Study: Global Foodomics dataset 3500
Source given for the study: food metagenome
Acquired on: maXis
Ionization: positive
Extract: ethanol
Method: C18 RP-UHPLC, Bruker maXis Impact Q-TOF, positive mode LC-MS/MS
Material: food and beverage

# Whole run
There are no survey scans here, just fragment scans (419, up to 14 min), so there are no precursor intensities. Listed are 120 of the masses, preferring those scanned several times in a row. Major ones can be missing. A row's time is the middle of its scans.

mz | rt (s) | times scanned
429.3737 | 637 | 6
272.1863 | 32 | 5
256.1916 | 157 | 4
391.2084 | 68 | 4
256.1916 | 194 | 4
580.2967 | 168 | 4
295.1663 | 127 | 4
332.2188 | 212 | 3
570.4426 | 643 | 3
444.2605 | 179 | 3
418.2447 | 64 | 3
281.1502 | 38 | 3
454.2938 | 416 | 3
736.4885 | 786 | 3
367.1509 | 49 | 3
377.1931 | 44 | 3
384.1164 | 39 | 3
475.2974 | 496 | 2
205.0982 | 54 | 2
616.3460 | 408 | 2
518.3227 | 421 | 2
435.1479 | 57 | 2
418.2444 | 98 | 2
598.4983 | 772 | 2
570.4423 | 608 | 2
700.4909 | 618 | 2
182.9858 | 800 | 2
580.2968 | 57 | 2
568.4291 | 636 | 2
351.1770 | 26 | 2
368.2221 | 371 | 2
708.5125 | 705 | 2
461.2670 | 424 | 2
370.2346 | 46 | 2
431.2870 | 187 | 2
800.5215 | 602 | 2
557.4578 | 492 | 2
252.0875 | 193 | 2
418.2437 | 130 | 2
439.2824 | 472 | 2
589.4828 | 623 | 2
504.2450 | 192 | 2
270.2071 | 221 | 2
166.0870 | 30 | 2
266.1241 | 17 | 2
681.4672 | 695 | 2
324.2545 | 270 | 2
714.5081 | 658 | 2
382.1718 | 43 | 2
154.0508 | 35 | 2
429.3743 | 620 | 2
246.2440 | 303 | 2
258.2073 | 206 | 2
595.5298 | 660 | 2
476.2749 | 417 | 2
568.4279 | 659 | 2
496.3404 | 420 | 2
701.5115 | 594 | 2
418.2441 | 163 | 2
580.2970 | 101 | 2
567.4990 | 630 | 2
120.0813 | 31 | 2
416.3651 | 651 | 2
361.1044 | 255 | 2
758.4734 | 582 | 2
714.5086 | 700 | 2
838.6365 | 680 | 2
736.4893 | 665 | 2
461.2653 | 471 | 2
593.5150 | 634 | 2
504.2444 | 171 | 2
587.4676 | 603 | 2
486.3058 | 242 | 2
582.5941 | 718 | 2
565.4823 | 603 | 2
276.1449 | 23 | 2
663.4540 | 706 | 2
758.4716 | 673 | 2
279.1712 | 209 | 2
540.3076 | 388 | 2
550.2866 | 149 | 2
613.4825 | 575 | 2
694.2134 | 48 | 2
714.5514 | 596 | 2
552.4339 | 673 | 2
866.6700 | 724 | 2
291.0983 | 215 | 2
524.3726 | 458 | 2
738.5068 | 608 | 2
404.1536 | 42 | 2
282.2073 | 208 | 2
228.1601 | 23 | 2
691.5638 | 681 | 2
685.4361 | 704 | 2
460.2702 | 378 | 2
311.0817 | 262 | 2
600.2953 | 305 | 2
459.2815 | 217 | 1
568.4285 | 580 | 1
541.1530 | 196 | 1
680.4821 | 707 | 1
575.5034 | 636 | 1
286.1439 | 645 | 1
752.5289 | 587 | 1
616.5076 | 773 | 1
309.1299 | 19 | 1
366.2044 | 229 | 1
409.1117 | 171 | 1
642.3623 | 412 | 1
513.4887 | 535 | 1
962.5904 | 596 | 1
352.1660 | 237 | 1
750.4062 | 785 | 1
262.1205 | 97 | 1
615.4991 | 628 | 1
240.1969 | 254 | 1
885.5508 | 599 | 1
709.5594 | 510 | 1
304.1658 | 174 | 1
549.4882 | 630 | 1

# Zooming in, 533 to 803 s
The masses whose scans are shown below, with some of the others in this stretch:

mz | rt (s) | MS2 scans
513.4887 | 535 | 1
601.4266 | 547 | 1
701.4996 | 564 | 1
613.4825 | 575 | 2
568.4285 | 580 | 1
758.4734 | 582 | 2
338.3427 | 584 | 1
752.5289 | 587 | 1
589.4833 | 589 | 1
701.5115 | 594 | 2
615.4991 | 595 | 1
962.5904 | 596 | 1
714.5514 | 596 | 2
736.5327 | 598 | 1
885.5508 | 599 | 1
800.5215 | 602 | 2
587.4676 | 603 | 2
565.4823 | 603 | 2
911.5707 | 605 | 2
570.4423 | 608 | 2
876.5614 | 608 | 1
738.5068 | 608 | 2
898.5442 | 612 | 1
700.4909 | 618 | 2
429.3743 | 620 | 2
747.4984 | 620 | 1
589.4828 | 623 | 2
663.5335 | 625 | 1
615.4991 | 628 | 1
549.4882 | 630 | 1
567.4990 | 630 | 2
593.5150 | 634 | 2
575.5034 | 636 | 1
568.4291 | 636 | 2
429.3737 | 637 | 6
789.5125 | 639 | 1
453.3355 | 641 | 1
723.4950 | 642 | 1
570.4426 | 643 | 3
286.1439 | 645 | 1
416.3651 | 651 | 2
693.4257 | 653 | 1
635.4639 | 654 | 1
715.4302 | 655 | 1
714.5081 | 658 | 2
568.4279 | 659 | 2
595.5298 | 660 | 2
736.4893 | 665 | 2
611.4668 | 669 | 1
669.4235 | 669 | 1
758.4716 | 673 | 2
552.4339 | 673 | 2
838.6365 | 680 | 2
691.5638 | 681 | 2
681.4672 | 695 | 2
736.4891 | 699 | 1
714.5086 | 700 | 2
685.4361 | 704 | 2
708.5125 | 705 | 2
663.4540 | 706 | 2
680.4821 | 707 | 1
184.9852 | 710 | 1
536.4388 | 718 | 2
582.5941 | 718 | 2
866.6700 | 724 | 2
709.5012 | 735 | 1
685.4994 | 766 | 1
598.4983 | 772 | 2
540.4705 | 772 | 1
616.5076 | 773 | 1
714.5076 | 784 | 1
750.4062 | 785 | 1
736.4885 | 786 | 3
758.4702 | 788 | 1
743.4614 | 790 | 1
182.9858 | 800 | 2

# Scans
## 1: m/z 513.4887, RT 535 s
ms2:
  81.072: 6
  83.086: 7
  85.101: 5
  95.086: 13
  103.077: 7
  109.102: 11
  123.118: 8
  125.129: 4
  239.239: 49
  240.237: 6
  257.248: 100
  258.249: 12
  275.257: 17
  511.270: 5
The ion is C32H65O4+. Estimated probability 1.00. Likely class: Fatty Acyls.
Peaks:
  83.086 C6H11+
  85.101 C6H13+
  95.086 C7H11+
  109.102 C8H13+
  123.118 C9H15+
  239.239 C16H31O+
  257.248 C16H33O2+

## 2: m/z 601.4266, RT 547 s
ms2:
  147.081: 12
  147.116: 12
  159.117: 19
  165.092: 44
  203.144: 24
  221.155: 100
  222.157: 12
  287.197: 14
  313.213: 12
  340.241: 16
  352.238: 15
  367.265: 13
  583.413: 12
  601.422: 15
Tentative composition C40H57O4+. Estimated probability 0.79.
Peaks:
  147.081 C10H11O+
  147.116 C11H15+
  159.117 C12H15+
  165.092 C10H13O2+
  203.144 C14H19O+
  221.155 C14H21O2+
  340.241 C23H32O2+•
  367.265 C25H35O2+
  601.422 C40H57O4+ precursor

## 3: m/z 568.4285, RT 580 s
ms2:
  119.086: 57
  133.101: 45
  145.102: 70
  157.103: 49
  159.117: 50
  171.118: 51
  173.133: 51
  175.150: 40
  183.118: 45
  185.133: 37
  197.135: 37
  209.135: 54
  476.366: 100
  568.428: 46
Small ions: 173.133 C13H17+, 171.118 C13H15+, 159.117 C12H15+, 157.103 C12H13+, 145.102 C11H13+, 133.101 C10H13+, 119.086 C9H11+. Formula: undetermined. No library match.

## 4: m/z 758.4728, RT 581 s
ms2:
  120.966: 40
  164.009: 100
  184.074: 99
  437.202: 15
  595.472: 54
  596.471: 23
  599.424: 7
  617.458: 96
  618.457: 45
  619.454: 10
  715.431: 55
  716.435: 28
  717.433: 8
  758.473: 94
The ion is C41H70NNaO8P+. Estimated probability 0.92. Likely class: Glycerophospholipids.
Peaks:
  164.009 C2H8NNaO4P+
  618.457 C40H60NO4+
  715.431 C39H65NaO8P+
  758.473 C41H70NNaO8P+ precursor

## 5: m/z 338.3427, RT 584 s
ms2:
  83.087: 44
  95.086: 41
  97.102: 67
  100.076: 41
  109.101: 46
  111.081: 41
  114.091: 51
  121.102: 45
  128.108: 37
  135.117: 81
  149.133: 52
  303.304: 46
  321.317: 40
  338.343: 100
A weak lead: FA 22:1 amide, C22H43NO, [M+H]+. Estimated probability 0.98.
Peaks:
  83.087 C6H11+
  95.086 C7H11+
  97.102 C7H13+
  100.076 C5H10NO+
  109.101 C8H13+
  111.081 C7H11O+
  114.091 C6H12NO+
  121.102 C9H13+
  128.108 C7H14NO+
  135.117 C10H15+
  149.133 C11H17+
  303.304 C22H39+
  321.317 C22H41O+
  338.343 C22H44NO+ precursor

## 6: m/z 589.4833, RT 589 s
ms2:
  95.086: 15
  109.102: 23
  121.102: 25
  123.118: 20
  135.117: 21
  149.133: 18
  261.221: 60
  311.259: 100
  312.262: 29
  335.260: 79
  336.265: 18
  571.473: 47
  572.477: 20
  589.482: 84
The ion is C37H65O5+. Estimated probability 1.00. Likely class: Glycerolipids.
Peaks:
  95.086 C7H11+
  109.102 C8H13+
  121.102 C9H13+
  123.118 C9H15+
  135.117 C10H15+
  149.133 C11H17+
  261.221 C18H29O+
  311.259 C19H35O3+
  335.260 C21H35O3+
  571.473 C37H63O4+
  589.482 C37H65O5+ precursor

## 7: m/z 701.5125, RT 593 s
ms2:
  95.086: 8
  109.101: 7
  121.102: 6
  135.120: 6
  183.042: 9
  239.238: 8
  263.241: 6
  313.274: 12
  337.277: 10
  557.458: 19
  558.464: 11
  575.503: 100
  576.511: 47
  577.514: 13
Tentatively 1-palmitoyl-2-linoleoyl-glycero-3-phosphoethanol, CCCCCC=CCC=CCCCCCCCC(=O)OC(COC(=O)CCCCCCCCCCCCCCC)COP(=O)(O)OCC or a related isomer (C39H73O8P, [M+H]+). Estimated probability 0.54.
Peaks:
  95.086 C7H11+
  109.101 C8H13+
  121.102 C9H13+
  183.042 C5H12O5P+
  239.238 C16H31O+
  313.274 C19H37O3+
  337.277 C21H37O3+
  557.458 C36H61O4+
  558.464 C36H62O4+•
  575.503 C37H67O4+
  576.511 C37H68O4+•

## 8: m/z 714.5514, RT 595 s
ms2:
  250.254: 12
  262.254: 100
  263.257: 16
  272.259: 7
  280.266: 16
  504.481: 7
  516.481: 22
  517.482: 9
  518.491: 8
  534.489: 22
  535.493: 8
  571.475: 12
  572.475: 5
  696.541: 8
A weak lead: HexCer 34:2;O3, C40H75NO9, [M+H]+. Estimated probability 0.53.
Peaks:
  250.254 C17H32N+
  262.254 C18H32N+
  272.259 C16H34NO2+
  280.266 C18H34NO+
  504.481 C33H62NO2+
  516.481 C34H62NO2+
  534.489 C34H64NO3+
  571.475 C37H63O4+
  696.541 C40H74NO8+

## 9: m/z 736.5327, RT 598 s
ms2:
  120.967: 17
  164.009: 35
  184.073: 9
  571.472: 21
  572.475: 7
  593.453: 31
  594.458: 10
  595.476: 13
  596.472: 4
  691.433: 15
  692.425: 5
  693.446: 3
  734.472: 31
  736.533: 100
Elutes with scan 8, and together they fit one molecule, C40H75NO9, as [M+H]+ there and [M+Na]+ here. A weak lead: HexCer 34:2;O3, C40H75NO9, [M+Na]+. Another ion of the same compound would help confirm this. Estimated probability 0.53.
Peaks:
  164.009 C6H5NaO4+•
  595.476 C39H63O4+
  736.533 C40H75NNaO9+ precursor

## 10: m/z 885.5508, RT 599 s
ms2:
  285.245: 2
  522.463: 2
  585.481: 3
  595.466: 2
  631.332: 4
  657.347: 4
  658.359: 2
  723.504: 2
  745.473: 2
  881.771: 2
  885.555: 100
Tentative composition C45H83NaO13P+. A better scan would help confirm this.

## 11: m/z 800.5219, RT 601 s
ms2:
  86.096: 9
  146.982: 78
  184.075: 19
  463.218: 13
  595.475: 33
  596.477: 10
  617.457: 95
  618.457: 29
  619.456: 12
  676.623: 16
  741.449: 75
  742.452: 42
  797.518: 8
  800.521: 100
Ion C44H76NNaO8P+, likely [M+Na]+ of C44H76NO8P; structure open. Estimated probability 0.96. Likely class: Glycerophospholipids.
Peaks:
  86.096 C5H12N+
  146.982 C2H5NaO4P+
  741.449 C41H67NaO8P+
  800.521 C44H76NNaO8P+ precursor

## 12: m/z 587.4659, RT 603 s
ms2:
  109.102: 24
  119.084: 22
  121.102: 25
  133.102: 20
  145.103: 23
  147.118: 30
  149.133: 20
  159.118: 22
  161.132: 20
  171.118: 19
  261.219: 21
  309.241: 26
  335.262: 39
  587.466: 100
The ion is C37H63O5+. Estimated probability 0.98. Likely class: Glycerolipids.
Peaks:
  109.102 C8H13+
  121.102 C9H13+
  133.102 C10H13+
  145.103 C11H13+
  147.118 C11H15+
  149.133 C11H17+
  159.118 C12H15+
  161.132 C12H17+
  171.118 C13H15+
  587.466 C37H63O5+ precursor

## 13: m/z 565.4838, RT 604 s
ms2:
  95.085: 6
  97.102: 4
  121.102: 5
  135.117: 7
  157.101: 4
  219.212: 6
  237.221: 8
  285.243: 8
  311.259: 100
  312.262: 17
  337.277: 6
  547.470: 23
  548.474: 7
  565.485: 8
Ion C35H65O5+, likely [M+H]+ of C35H64O5; structure open. Estimated probability 0.97. Likely class: Glycerolipids.
Peaks:
  95.085 C7H11+
  97.102 C7H13+
  121.102 C9H13+
  135.117 C10H15+
  219.212 C16H27+
  285.243 C17H33O3+
  311.259 C19H35O3+
  337.277 C21H37O3+
  565.485 C35H65O5+ precursor

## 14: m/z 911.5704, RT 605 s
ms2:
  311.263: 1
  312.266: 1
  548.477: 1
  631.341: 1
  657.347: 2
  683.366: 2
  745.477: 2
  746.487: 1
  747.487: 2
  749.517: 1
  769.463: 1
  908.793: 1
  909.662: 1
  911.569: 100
Tentative composition C47H85NaO13P+. Another ion of the same compound would help confirm this.

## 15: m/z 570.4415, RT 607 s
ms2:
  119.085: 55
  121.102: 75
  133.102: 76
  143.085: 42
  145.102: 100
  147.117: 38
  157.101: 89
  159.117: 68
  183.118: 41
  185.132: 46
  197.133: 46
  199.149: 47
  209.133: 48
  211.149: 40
Small ions: 157.101 C12H13+, 147.117 C11H15+, 145.102 C11H13+, 133.102 C10H13+, 121.102 C9H13+, 119.085 C9H11+. Formula: undetermined. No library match.

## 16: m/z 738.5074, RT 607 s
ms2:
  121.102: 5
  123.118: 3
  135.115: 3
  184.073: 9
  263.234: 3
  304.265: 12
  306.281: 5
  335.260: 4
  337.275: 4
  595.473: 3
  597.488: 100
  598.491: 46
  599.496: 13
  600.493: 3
The ion is C41H73NO8P+.

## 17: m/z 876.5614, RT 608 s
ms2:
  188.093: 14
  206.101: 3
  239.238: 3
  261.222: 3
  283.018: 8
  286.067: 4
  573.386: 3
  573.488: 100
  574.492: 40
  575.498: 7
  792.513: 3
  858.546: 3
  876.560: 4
A weak lead: PI 34:2, C43H79O13P, [M+CH3CN+H]+. Another ion of the same compound would help confirm this. Estimated probability 0.53.
Peaks:
  188.093 C8H14NO4+
  283.018 C15H8O4P+
  573.488 C37H65O4+
  876.560 C45H83NO13P+ precursor

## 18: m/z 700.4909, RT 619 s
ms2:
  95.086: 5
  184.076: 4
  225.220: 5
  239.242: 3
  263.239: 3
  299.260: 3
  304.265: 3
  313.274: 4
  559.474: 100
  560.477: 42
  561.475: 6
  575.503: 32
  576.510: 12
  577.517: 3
PE 33:3, C38H70NO8P, [M+H]+; phosphatidylethanolamine by its class-specific fragments.
Peaks:
  95.086 C7H11+
  313.274 C19H37O3+
  559.474 C36H63O4+
  575.503 C37H67O4+

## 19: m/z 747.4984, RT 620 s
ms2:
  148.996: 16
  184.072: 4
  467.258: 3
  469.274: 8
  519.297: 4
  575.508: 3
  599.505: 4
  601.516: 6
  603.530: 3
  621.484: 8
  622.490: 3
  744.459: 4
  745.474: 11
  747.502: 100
Tentative composition C41H73NaO8P+. Estimated probability 0.72. Likely class: Glycerophospholipids.
Peaks:
  469.274 C25H42O6P+
  575.508 C37H67O4+
  747.502 C41H73NaO8P+ precursor

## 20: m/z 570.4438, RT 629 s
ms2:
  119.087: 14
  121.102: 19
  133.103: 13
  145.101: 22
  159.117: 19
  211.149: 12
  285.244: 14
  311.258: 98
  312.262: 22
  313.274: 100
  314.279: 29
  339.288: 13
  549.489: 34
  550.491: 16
Small ions: 145.101 C11H13+, 133.103 C10H13+, 121.102 C9H13+, 119.087 C9H11+. Formula: undetermined. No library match.

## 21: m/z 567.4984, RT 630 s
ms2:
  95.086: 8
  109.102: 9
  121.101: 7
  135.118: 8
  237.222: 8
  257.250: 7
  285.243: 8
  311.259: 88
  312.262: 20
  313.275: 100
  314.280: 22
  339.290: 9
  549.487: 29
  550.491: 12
Tentative composition C35H67O5+.
Peaks:
  95.086 C7H11+
  109.102 C8H13+
  121.101 C9H13+
  135.118 C10H15+
  237.222 C16H29O+
  257.250 C16H33O2+
  285.243 C17H33O3+
  311.259 C19H35O3+
  313.275 C19H37O3+
  339.290 C21H39O3+
  549.487 C35H65O4+

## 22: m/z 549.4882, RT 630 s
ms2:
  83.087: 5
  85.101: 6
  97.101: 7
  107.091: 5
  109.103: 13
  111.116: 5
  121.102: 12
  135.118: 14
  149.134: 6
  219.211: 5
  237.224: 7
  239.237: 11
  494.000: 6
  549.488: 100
Ion C35H65O4+, likely [M+H-H2O]+ of C35H66O5; structure open. Estimated probability 0.92. Likely class: Glycerolipids.
Peaks:
  83.087 C6H11+
  85.101 C6H13+
  97.101 C7H13+
  109.103 C8H13+
  121.102 C9H13+
  135.118 C10H15+
  149.134 C11H17+
  219.211 C16H27+
  237.224 C16H29O+
  239.237 C16H31O+
  549.488 C35H65O4+ precursor

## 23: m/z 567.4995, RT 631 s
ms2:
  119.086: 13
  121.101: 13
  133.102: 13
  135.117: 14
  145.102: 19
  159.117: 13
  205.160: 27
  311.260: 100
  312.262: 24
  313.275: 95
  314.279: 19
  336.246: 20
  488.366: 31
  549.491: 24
Appears at about the same time as scan 22, and the two masses fit one molecule, C35H66O5, as [M+H-H2O]+ there and [M+H]+ here. So this ion is probably C35H67O5+.
Peaks:
  119.086 C9H11+
  121.101 C9H13+
  133.102 C10H13+
  135.117 C10H15+
  145.102 C11H13+
  159.117 C12H15+
  205.160 C14H21O+
  311.260 C19H35O3+
  313.275 C19H37O3+
  549.491 C35H65O4+

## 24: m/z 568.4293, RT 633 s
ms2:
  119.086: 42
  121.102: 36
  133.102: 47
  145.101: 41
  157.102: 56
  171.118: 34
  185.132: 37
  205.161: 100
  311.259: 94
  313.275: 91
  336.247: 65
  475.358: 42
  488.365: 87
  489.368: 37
Small ions: 171.118 C13H15+, 157.102 C12H13+, 145.101 C11H13+, 133.102 C10H13+, 121.102 C9H13+, 119.086 C9H11+. Formula: undetermined. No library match.

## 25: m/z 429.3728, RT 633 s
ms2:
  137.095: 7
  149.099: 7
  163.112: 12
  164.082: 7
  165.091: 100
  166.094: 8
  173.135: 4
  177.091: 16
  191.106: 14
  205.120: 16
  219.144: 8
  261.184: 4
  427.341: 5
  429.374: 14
The ion is C29H49O2+. A better scan would help confirm this. Estimated probability 0.94.
Peaks:
  163.112 C11H15O+
  165.091 C10H13O2+
  177.091 C11H13O2+
  429.374 C29H49O2+ precursor

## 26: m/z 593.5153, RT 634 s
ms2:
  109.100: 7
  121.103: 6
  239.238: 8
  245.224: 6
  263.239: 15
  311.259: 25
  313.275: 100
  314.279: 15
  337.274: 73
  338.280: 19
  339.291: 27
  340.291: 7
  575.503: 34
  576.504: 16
Tentative composition C37H69O5+.
Peaks:
  239.238 C16H31O+
  263.239 C18H31O+
  311.259 C19H35O3+
  313.275 C19H37O3+
  337.274 C21H37O3+
  339.291 C21H39O3+
  575.503 C37H67O4+

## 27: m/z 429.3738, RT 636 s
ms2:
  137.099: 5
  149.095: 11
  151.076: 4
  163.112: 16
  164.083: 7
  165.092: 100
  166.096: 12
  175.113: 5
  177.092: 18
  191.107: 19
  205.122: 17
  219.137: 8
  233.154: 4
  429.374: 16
Ion C29H49O2+, likely [M+H]+ of C29H48O2; structure open. Estimated probability 0.73. Likely class: Prenol lipids.
Peaks:
  163.112 C11H15O+
  165.092 C10H13O2+
  175.113 C12H15O+
  177.092 C11H13O2+
  191.107 C12H15O2+
  429.374 C29H49O2+ precursor

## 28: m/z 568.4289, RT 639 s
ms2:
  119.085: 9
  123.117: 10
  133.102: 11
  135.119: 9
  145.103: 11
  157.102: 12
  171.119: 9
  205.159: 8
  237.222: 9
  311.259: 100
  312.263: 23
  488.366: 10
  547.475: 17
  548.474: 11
Small ions: 157.102 C12H13+, 133.102 C10H13+, 123.117 C9H15+. Formula: undetermined. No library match.

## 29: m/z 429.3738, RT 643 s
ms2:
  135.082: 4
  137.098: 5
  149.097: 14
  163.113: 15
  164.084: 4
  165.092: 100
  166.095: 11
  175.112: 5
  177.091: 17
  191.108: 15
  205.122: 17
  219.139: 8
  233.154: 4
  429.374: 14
Ion C29H49O2+, likely [M+H]+ of C29H48O2; structure open. Estimated probability 0.74. Likely class: Prenol lipids.
Peaks:
  135.082 C9H11O+
  149.097 C10H13O+
  163.113 C11H15O+
  165.092 C10H13O2+
  175.112 C12H15O+
  177.091 C11H13O2+
  191.108 C12H15O2+
  205.122 C13H17O2+
  219.139 C14H19O2+
  233.154 C15H21O2+
  429.374 C29H49O2+ precursor

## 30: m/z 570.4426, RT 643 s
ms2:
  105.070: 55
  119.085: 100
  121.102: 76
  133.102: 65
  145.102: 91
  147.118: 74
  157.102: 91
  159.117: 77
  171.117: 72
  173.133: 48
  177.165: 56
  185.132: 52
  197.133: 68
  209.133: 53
Small ions: 173.133 C13H17+, 171.117 C13H15+, 159.117 C12H15+, 157.102 C12H13+, 147.118 C11H15+, 145.102 C11H13+, 133.102 C10H13+, 121.102 C9H13+, 119.085 C9H11+, 105.070 C8H9+. Formula: undetermined. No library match.

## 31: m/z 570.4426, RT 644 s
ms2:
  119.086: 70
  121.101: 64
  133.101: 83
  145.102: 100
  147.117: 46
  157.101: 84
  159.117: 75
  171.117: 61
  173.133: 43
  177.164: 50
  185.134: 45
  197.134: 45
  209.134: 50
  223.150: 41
Small ions: 173.133 C13H17+, 171.117 C13H15+, 159.117 C12H15+, 147.117 C11H15+, 145.102 C11H13+, 133.101 C10H13+, 121.101 C9H13+, 119.086 C9H11+. Formula: undetermined. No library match.

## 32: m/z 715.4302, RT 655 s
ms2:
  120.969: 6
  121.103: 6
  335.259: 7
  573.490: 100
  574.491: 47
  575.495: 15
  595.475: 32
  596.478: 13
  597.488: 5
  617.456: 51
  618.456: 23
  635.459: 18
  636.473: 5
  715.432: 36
Probably PA 36:6, C39H65O8P, as [M+Na]+. Estimated probability 0.74.
Peaks:
  120.969 C2H2O4P+
  573.490 C37H65O4+
  595.475 C37H64NaO4+
  617.456 C39H62NaO4+
  715.432 C39H65NaO8P+ precursor

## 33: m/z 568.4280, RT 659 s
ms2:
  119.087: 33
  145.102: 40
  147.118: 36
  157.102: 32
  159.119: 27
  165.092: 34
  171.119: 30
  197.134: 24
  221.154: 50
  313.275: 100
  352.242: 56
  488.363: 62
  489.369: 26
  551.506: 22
Small ions: 159.119 C12H15+, 157.102 C12H13+, 147.118 C11H15+, 145.102 C11H13+, 119.087 C9H11+. Formula: undetermined. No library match.

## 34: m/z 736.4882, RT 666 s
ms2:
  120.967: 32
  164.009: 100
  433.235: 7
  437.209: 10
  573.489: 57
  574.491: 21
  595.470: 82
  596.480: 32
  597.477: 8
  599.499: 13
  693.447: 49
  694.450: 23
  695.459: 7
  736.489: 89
Ion C39H72NNaO8P+, likely [M+Na]+ of C39H72NO8P; structure open. Estimated probability 0.98. Likely class: Glycerophospholipids.
Peaks:
  164.009 C2H8NNaO4P+
  437.209 C21H35NaO6P+
  595.470 C37H64NaO4+
  693.447 C37H67NaO8P+
  736.489 C39H72NNaO8P+ precursor

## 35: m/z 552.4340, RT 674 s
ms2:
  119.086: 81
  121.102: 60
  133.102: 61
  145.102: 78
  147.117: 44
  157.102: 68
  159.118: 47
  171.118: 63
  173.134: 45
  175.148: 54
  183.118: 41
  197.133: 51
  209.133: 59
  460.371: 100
Small ions: 173.134 C13H17+, 171.118 C13H15+, 159.118 C12H15+, 157.102 C12H13+, 147.117 C11H15+, 145.102 C11H13+, 133.102 C10H13+, 121.102 C9H13+, 119.086 C9H11+. Formula: undetermined. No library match.

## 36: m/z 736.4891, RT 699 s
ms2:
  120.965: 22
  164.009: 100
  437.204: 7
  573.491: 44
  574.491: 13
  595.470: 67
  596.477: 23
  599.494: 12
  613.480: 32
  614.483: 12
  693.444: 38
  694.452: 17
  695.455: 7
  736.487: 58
Ion C39H72NNaO8P+, likely [M+Na]+ of C39H72NO8P; structure open. Estimated probability 0.96. Likely class: Glycerophospholipids.
Peaks:
  164.009 C2H8NNaO4P+
  595.470 C37H64NaO4+
  596.477 C33H68NNaO4P+
  736.487 C39H72NNaO8P+ precursor

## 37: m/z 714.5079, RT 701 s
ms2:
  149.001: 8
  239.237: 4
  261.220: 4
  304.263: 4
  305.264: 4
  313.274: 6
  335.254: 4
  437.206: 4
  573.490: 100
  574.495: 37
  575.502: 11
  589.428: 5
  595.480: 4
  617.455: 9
Comes out with scan 36, and the two masses fit one molecule, C39H72NO8P, as [M+Na]+ there and [M+H]+ here. phosphatidylethanolamine; PE 34:3; C39H72NO8P; [M+H]+.
Peaks:
  149.001 C4H6O4P+
  313.274 C19H37O3+
  573.490 C37H65O4+
  589.428 C32H62O7P+
  617.455 C34H66O7P+

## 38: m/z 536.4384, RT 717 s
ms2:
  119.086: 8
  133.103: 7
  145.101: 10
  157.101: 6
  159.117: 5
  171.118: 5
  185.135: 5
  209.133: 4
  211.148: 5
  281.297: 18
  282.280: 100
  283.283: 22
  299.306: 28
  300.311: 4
Small ions: 171.118 C13H15+, 145.101 C11H13+, 119.086 C9H11+. Formula: undetermined. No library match.

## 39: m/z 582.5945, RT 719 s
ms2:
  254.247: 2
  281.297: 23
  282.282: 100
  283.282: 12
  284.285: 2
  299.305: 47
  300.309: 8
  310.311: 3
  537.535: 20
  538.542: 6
[M+NH4]+ of C36H72N2O2; probably N-[2-(hexadecanoylamino)ethyl]octadecanamide, CCCCCCCCCCCCCCCCCC(=O)NCCNC(=O)CCCCCCCCCCCCCCC or a near isomer. Estimated probability 0.71.
Peaks:
  281.297 C18H37N2+
  282.282 C18H36NO+
  299.305 C18H39N2O+
  537.535 C34H69N2O2+

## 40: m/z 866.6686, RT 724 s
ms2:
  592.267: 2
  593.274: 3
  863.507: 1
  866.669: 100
Tentative composition C48H93NNaO10+. Another ion of the same compound would help confirm this.

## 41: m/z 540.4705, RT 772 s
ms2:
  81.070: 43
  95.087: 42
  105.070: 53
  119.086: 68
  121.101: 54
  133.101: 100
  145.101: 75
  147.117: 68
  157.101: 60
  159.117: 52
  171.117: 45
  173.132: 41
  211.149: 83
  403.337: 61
Small ions: 171.117 C13H15+, 159.117 C12H15+, 157.101 C12H13+, 147.117 C11H15+, 145.101 C11H13+, 133.101 C10H13+, 121.101 C9H13+, 119.086 C9H11+, 105.070 C8H9+, 95.087 C7H11+, 81.070 C6H9+. Formula: undetermined. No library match.

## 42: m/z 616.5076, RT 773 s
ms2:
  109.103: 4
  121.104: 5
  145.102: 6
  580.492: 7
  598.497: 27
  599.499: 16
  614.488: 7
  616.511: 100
Mass differences fit H2O to 598.497. Small ions: 145.102 C11H13+. Formula: undetermined. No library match.

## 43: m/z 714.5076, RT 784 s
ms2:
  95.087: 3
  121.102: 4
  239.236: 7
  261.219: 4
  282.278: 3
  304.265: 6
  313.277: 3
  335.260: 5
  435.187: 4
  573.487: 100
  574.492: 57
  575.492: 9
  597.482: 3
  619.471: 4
Fragments are those of a phosphatidylethanolamine. Mass fits PE 34:3, C39H72NO8P, as [M+H]+. Only the total of carbons and double bonds is known.
Peaks:
  121.102 C9H13+
  304.265 C20H34NO+
  335.260 C21H35O3+
  573.487 C37H65O4+

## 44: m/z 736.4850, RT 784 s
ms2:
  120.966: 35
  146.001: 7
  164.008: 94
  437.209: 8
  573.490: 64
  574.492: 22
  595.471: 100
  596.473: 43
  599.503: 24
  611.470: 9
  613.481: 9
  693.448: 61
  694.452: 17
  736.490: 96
Elutes with scan 43, and the two masses fit one molecule, C39H72NO8P, as [M+H]+ there and [M+Na]+ here. The ion is then C39H72NNaO8P+.
Peaks:
  146.001 C4H5NO3P+
  164.008 C2H8NNaO4P+
  437.209 C21H35NaO6P+
  595.471 C37H64NaO4+
  599.503 C37H68NaO4+
  693.448 C37H67NaO8P+
  736.490 C39H72NNaO8P+ precursor

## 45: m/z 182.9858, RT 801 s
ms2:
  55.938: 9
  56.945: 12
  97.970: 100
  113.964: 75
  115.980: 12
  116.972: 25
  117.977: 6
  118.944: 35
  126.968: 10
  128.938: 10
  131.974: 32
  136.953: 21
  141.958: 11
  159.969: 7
Reads as inorganic or metal-containing ion. Estimated probability 0.80.

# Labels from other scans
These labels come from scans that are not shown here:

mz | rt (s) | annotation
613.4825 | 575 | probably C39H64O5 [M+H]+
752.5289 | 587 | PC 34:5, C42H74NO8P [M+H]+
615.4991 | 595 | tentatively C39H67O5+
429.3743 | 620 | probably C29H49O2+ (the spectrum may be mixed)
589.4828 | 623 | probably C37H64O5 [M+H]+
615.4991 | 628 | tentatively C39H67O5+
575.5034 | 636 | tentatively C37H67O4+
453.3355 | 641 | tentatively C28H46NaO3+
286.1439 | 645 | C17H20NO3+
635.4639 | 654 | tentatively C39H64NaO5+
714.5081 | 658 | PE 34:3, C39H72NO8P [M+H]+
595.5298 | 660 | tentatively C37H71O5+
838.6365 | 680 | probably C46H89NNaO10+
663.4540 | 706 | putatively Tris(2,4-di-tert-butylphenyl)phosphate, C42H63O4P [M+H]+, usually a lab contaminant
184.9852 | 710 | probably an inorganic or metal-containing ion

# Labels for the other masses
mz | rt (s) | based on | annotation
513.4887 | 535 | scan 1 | C32H65O4+
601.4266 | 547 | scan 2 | tentatively C40H57O4+
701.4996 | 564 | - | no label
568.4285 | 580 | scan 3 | no label
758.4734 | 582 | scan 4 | C41H70NNaO8P+
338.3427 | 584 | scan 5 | tentatively FA 22:1 amide, C22H43NO [M+H]+, usually a lab contaminant
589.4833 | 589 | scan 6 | C37H65O5+
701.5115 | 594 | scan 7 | tentatively 1-palmitoyl-2-linoleoyl-glycero-3-phosphoethanol or an isomer, C39H73O8P [M+H]+
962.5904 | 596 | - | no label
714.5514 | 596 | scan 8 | tentatively HexCer 34:2;O3, C40H75NO9 [M+H]+
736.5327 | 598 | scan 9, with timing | probably [M+Na]+ of the molecule that gives 714.5514 (tentatively HexCer 34:2;O3)
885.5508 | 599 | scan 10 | tentatively C45H83NaO13P+
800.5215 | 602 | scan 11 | probably C44H76NO8P [M+Na]+
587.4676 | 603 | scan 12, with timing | C37H63O5+, though it may just be [M+Na]+ of the molecule that gives 565.4823 (C35H64O5)
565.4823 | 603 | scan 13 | probably C35H64O5 [M+H]+
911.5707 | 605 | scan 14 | tentatively C47H85NaO13P+
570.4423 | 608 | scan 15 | no label
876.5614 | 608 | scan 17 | tentatively PI 34:2, C43H79O13P [M+CH3CN+H]+
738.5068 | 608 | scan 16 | probably C41H73NO8P+
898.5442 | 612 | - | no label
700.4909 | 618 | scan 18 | PE 33:3, C38H70NO8P [M+H]+
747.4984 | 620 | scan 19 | tentatively C41H73NaO8P+
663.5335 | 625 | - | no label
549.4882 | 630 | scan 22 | probably C35H66O5 [M+H-H2O]+
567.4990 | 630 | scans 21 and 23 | tentatively C35H67O5+
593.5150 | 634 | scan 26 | tentatively C37H69O5+
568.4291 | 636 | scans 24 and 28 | no label
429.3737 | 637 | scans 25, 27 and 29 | probably C29H48O2 [M+H]+
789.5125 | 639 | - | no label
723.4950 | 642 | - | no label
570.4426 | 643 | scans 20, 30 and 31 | no label
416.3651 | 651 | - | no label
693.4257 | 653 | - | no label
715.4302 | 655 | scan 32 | likely PA 36:6, C39H65O8P [M+Na]+
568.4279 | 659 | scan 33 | no label
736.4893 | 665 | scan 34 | probably C39H72NO8P [M+Na]+
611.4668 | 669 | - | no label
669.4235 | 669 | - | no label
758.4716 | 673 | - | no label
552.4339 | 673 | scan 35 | no label
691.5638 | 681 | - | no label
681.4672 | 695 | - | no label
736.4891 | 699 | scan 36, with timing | probably [M+Na]+ of the molecule that gives 714.5086 (PE 34:3)
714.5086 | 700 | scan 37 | PE 34:3, C39H72NO8P [M+H]+
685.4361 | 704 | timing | probably [M+Na]+ of the molecule that gives 663.4540 (putatively Tris(2,4-di-tert-butylphenyl)phosphate), usually a lab contaminant
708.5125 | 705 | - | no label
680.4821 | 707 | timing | probably [M+NH4]+ of the molecule that gives 663.4540 (putatively Tris(2,4-di-tert-butylphenyl)phosphate), usually a lab contaminant
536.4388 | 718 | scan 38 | no label
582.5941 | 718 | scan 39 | likely N-[2-(hexadecanoylamino)ethyl]octadecanamide or an isomer, C36H72N2O2 [M+NH4]+, usually a lab contaminant
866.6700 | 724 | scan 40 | tentatively C48H93NNaO10+
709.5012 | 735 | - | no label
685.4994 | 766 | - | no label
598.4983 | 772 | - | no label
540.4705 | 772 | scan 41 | no label
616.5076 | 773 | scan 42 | no label
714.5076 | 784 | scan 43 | PE 34:3, C39H72NO8P [M+H]+
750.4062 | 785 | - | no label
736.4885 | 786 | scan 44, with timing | probably [M+Na]+ of the molecule that gives 714.5076 (PE 34:3)
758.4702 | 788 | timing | probably [M+2Na-H]+ of the molecule that gives 714.5076 (PE 34:3)
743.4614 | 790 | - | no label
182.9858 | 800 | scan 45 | probably an inorganic or metal-containing ion

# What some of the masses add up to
- At 596 s, 2 masses probably come from one molecule, tentatively HexCer 34:2;O3 (C40H75NO9): 714.5514 [M+H]+ and 736.5327 [M+Na]+.
- At 700 s, 2 masses probably come from one molecule, PE 34:3 (C39H72NO8P): 714.5086 [M+H]+ and 736.4891 [M+Na]+.
- At 706 s, 3 masses probably come from one molecule, putatively Tris(2,4-di-tert-butylphenyl)phosphate (C42H63O4P), usually a lab contaminant: 663.4540 [M+H]+, 685.4361 [M+Na]+ and 680.4821 [M+NH4]+.
- At 784 s, 3 masses probably come from one molecule, PE 34:3 (C39H72NO8P): 714.5076 [M+H]+, 736.4885 [M+Na]+ and 758.4702 [M+2Na-H]+.